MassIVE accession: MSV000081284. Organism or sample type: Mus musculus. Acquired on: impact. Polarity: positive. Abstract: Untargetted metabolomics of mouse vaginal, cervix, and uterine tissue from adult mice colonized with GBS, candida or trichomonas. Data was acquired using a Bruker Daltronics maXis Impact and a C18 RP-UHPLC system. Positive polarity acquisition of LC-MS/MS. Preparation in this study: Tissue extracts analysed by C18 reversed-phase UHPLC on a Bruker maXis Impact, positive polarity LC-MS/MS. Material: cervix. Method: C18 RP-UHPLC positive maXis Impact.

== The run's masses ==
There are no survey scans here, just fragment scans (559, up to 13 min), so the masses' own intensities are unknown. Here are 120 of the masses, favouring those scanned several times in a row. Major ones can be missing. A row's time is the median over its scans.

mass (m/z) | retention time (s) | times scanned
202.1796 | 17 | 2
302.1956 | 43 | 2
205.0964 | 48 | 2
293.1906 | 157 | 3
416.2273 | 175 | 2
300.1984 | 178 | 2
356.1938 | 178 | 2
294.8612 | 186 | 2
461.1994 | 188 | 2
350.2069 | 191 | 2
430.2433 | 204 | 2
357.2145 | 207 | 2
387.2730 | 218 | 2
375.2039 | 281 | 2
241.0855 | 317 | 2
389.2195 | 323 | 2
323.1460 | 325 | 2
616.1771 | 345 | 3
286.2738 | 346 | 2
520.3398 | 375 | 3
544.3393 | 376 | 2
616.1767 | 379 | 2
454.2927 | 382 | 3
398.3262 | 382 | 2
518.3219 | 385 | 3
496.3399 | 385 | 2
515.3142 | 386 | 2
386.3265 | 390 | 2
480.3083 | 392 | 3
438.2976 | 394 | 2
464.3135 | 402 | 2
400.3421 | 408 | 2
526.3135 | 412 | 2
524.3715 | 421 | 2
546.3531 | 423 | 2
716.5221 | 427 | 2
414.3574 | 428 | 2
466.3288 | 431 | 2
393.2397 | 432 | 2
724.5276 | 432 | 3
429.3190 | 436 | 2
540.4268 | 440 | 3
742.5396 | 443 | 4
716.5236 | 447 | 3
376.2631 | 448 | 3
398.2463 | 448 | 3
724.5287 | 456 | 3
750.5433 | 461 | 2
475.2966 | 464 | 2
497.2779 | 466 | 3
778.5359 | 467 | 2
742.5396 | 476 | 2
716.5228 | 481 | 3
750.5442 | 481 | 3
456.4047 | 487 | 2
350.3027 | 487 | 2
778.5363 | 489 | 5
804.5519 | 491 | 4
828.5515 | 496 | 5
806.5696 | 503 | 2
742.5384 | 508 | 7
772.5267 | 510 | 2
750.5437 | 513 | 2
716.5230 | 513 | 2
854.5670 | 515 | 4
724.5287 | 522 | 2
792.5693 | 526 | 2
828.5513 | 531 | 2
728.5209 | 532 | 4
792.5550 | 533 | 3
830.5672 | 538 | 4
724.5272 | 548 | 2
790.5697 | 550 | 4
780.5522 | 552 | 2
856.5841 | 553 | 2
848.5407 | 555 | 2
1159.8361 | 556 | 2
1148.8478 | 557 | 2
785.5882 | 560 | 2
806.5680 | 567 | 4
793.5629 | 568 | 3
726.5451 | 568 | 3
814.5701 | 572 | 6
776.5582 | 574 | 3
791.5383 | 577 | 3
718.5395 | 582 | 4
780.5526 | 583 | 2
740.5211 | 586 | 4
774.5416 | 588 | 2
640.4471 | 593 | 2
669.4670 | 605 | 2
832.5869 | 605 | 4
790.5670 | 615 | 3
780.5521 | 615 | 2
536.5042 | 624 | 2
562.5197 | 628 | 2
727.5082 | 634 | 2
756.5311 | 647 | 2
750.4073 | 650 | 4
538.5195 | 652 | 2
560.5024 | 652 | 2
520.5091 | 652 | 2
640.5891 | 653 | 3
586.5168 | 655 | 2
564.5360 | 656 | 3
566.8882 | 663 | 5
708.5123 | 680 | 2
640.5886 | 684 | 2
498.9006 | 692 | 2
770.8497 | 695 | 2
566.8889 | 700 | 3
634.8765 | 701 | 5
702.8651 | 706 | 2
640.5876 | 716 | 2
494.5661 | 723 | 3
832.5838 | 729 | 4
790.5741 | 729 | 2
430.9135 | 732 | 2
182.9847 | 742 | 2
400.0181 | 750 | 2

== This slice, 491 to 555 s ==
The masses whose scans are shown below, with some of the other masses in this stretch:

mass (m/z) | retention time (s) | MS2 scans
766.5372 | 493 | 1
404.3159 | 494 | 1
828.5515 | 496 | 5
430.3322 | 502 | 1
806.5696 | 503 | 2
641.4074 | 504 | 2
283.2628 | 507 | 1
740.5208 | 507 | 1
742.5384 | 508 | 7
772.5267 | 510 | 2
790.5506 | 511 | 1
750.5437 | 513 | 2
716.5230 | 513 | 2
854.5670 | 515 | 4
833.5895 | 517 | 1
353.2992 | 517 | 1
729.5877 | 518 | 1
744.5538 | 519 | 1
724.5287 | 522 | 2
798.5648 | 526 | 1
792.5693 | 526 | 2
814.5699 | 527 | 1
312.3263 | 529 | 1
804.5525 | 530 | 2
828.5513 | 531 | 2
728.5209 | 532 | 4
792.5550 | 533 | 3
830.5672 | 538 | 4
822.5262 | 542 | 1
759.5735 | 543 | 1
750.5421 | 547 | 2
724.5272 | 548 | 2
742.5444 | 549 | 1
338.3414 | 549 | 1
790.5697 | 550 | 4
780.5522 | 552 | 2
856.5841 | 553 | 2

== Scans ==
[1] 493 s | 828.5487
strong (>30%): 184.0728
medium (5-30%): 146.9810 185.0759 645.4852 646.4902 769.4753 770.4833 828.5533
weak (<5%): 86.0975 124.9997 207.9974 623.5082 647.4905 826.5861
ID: Fragments: 769.4753 C43H71NaO8P+, 146.9810 C2H5NaO4P+. Best ion formula, uncertain: C46H80NNaO8P+. (p = 0.89) Class: Glycerophospholipids.

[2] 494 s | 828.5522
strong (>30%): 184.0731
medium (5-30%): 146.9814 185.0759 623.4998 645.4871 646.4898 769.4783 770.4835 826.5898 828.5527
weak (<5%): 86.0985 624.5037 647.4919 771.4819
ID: Assigned product ions: 769.4783 C43H71NaO8P+, 146.9814 C2H5NaO4P+. Best ion formula, uncertain: C46H80NNaO8P+. (p = 0.89) Class: Glycerophospholipids.

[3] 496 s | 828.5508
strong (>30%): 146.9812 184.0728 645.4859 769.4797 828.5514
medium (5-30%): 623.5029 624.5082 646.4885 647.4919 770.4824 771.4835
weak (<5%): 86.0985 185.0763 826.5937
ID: Peaks explained: 769.4797 C43H71NaO8P+, 146.9812 C2H5NaO4P+. Best ion formula, uncertain: C46H80NNaO8P+. (p = 0.89) Class: Glycerophospholipids.

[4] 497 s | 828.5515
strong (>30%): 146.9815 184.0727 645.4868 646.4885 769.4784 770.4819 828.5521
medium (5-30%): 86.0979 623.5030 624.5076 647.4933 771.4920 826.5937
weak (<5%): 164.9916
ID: Best ion formula, uncertain: C46H80NNaO8P+. (p = 0.89) Class: Glycerophospholipids.

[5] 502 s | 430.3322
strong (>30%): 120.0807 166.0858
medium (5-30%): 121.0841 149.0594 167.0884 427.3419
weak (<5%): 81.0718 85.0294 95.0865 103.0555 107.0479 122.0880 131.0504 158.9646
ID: Tentatively the lipid FA 18:1 amide of phenylalanine (C27H43NO3, [M+H]+). A better scan would help confirm this. (p = 0.53)

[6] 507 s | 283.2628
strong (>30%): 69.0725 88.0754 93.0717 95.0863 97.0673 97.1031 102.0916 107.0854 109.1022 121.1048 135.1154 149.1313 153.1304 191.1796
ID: Ion formula C18H35O2+; adduct and structure open. A better scan would help confirm this. Some main peaks are unassigned, so the spectrum may be mixed.

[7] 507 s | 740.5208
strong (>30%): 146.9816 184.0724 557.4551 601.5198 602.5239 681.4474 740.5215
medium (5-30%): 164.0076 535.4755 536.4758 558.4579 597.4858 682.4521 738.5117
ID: Fragments: 681.4474 C38H66O8P+, 601.5198 C39H69O4+, 557.4551 C36H61O4+. Best ion formula, uncertain: C41H75NO8P+. (p = 0.77) Class: Glycerophospholipids.

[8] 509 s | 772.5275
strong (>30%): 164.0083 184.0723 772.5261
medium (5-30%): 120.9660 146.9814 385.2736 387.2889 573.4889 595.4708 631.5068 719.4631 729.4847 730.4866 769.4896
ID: Best ion formula, uncertain: C43H76NNaO7P+. (p = 0.86) Class: Glycerophospholipids. Another ion of the same compound would help confirm this.

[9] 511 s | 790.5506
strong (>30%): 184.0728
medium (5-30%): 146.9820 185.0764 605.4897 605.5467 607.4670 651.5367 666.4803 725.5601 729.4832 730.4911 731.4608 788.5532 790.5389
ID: Tentatively the lipid PS 36:2 (C42H78NO10P, [M+H]+). The selected precursor is its M+2 isotope peak. (p = 0.50)

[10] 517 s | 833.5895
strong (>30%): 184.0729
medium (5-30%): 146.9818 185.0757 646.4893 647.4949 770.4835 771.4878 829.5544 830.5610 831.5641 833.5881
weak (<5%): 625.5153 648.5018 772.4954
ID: Likely the lipid PC 40:7 (C48H82NO8P, [M+H]+). The selected precursor is its M+1 isotope peak. (p = 0.85)

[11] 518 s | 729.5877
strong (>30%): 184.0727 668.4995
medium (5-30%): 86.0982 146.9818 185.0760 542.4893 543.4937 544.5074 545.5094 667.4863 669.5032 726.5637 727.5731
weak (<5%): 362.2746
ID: Tentatively the lipid SM 36:2;O2 (C41H81N2O6P, [M+H]+).

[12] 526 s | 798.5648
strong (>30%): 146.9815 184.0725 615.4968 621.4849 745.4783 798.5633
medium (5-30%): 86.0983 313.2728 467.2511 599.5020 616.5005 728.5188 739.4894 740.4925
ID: Best ion formula, uncertain: C44H81NO9P+. (p = 0.60)

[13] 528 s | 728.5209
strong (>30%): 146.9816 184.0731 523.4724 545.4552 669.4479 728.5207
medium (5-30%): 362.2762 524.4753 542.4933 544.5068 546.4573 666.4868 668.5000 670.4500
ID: Assigned ions: 669.4479 C35H67NaO8P+, 523.4724 C33H63O4+, 146.9816 C2H5NaO4P+. C38H76NNaO8P+; most likely C38H76NO8P as [M+Na]+. No structure assigned. (p = 0.71) Class: Glycerophospholipids.

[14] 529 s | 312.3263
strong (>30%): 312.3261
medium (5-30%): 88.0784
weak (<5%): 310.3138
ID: Ion formula C20H42NO+; adduct and structure open. A better scan would help confirm this.

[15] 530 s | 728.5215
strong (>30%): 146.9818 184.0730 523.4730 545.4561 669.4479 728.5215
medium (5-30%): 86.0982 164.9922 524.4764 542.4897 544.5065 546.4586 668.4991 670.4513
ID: C38H76NNaO8P+; most likely C38H76NO8P as [M+Na]+. No structure assigned. (p = 0.75) Class: Glycerophospholipids.

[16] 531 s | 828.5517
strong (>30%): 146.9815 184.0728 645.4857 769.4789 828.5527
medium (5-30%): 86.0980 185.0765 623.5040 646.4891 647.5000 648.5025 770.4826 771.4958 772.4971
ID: Best ion formula, uncertain: C46H80NNaO8P+. (p = 0.89) Class: Glycerophospholipids.

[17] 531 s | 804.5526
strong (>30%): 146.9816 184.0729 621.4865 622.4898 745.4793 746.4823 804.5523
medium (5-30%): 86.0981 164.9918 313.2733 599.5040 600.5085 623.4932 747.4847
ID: Fragments: 745.4793 C41H71NaO8P+, 599.5040 C39H67O4+, 146.9816 C2H5NaO4P+. Tentatively the lipid PC 36:4 (C44H80NO8P, [M+Na]+). (p = 0.61)

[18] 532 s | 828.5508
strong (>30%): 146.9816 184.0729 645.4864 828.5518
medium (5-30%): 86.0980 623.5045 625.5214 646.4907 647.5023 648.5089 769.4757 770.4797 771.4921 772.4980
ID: Assigned product ions: 771.4921 C43H73NaO8P+, 769.4757 C43H71NaO8P+, 623.5045 C41H67O4+, 146.9816 C2H5NaO4P+. Best ion formula, uncertain: C46H80NNaO8P+. (p = 0.89) Class: Glycerophospholipids.

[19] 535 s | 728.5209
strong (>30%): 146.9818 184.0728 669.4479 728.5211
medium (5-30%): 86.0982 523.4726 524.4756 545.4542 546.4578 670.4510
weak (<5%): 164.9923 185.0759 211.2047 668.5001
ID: Assigned product ions: 669.4479 C35H67NaO8P+, 523.4726 C33H63O4+, 164.9923 C2H7NaO5P+, 146.9818 C2H5NaO4P+. Best ion formula, uncertain: C38H76NNaO8P+. (p = 0.75) Class: Glycerophospholipids.

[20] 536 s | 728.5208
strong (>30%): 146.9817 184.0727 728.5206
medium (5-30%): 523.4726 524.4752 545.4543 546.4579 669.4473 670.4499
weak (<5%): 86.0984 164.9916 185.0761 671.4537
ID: Assigned ions: 669.4473 C35H67NaO8P+, 523.4726 C33H63O4+, 146.9817 C2H5NaO4P+. Best ion formula, uncertain: C38H76NNaO8P+. (p = 0.87) Class: Glycerophospholipids.

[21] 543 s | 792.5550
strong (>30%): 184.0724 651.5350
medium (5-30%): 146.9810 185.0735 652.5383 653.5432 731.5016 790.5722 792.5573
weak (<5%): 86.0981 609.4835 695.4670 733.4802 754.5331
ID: Best ion formula, uncertain: C45H79NO8P+. (p = 0.87) Class: Glycerophospholipids. A better scan would help confirm this.

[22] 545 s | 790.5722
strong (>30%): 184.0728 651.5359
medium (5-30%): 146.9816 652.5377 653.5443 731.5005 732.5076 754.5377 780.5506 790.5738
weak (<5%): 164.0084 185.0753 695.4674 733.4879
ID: Best ion formula, uncertain: C44H82NNaO7P+. (p = 0.84) Class: Glycerophospholipids. Another ion of the same compound would help confirm this.

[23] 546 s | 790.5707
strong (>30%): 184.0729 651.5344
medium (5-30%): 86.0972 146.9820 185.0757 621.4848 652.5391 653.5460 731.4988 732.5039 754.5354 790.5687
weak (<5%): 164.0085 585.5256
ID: Losses from the precursor: C3H9N to 731.4988. Fragments with one fitting formula: 86.0972 C5H12N+.

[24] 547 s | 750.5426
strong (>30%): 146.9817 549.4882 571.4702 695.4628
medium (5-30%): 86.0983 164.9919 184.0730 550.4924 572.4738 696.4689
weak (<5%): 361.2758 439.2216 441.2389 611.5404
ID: Ion formula C43H77NO7P+; adduct and structure open. A better scan would help confirm this. Some main peaks are unassigned, so the spectrum may be mixed.

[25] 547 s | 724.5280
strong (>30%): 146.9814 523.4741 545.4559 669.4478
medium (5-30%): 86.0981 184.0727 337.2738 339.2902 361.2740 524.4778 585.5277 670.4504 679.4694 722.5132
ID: Peaks explained: 545.4559 C35H61O4+, 337.2738 C21H37O3+. Best ion formula, uncertain: C41H75NO7P+.

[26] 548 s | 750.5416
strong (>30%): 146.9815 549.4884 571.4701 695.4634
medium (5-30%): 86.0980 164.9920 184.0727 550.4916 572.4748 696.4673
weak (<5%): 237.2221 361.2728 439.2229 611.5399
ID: Ion formula C43H77NO7P+; adduct and structure open. A better scan would help confirm this. Some main peaks are unassigned, so the spectrum may be mixed.

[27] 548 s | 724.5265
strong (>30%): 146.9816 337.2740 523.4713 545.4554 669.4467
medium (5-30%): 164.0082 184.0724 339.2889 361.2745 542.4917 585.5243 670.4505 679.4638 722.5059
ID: Fragments: 585.5243 C39H69O3+, 545.4554 C35H61O4+, 523.4713 C33H63O4+, 361.2745 C23H37O3+, 339.2889 C21H39O3+, 337.2740 C21H37O3+. Best ion formula, uncertain: C41H75NO7P+.

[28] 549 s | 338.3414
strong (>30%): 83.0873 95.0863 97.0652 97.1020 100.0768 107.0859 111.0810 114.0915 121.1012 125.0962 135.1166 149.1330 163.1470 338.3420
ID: Assigned product ions: 135.1166 C10H15+, 121.1012 C9H13+, 97.1020 C7H13+. C22H44NO+; most likely C22H43NO as [M+H]+. No structure assigned. (p = 0.97) Class: Fatty Acyls.

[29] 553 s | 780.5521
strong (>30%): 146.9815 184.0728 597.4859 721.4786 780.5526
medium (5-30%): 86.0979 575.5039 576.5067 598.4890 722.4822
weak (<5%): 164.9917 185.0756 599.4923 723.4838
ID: Assigned ions: 721.4786 C39H71NaO8P+, 575.5039 C37H67O4+, 146.9815 C2H5NaO4P+. Best ion formula, uncertain: C42H80NNaO8P+. (p = 0.62) Class: Glycerophospholipids.

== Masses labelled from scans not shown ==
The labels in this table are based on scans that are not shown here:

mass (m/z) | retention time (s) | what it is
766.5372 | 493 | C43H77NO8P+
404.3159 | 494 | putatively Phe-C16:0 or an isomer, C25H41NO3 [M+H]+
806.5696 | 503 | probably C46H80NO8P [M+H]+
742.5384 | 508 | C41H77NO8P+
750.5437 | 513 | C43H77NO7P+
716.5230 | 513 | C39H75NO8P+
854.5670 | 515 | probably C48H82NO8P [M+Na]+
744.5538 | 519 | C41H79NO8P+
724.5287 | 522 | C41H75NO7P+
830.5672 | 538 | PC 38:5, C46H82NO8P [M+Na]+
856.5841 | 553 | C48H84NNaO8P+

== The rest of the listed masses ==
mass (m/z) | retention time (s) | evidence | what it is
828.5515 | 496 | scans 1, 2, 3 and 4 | tentatively C46H80NNaO8P+
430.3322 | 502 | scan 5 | tentatively FA 18:1 amide of phenylalanine, C27H43NO3 [M+H]+
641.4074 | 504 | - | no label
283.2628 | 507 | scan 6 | probably C18H35O2+ (the spectrum may be mixed)
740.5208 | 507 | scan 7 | tentatively C41H75NO8P+
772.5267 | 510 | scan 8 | tentatively C43H76NNaO7P+
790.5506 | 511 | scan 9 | perhaps an isotope peak of C42H79NO10P+
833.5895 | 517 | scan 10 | perhaps an isotope peak of C48H83NO8P+
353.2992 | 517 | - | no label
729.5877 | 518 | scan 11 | tentatively SM 36:2;O2, C41H81N2O6P [M+H]+
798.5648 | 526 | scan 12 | tentatively C44H81NO9P+
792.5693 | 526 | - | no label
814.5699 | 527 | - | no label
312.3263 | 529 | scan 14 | probably C20H42NO+
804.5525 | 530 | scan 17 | tentatively PC 36:4, C44H80NO8P [M+Na]+
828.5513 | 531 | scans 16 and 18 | tentatively C46H80NNaO8P+
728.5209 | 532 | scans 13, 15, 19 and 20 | probably C38H76NO8P [M+Na]+
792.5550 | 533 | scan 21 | tentatively C45H79NO8P+
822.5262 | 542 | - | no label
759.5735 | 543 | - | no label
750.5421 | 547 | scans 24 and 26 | probably C43H77NO7P+ (the spectrum may be mixed)
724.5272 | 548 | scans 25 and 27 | tentatively C41H75NO7P+
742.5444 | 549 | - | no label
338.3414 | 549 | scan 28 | probably C22H43NO [M+H]+
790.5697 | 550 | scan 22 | tentatively C44H82NNaO7P+
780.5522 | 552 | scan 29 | tentatively C42H80NNaO8P+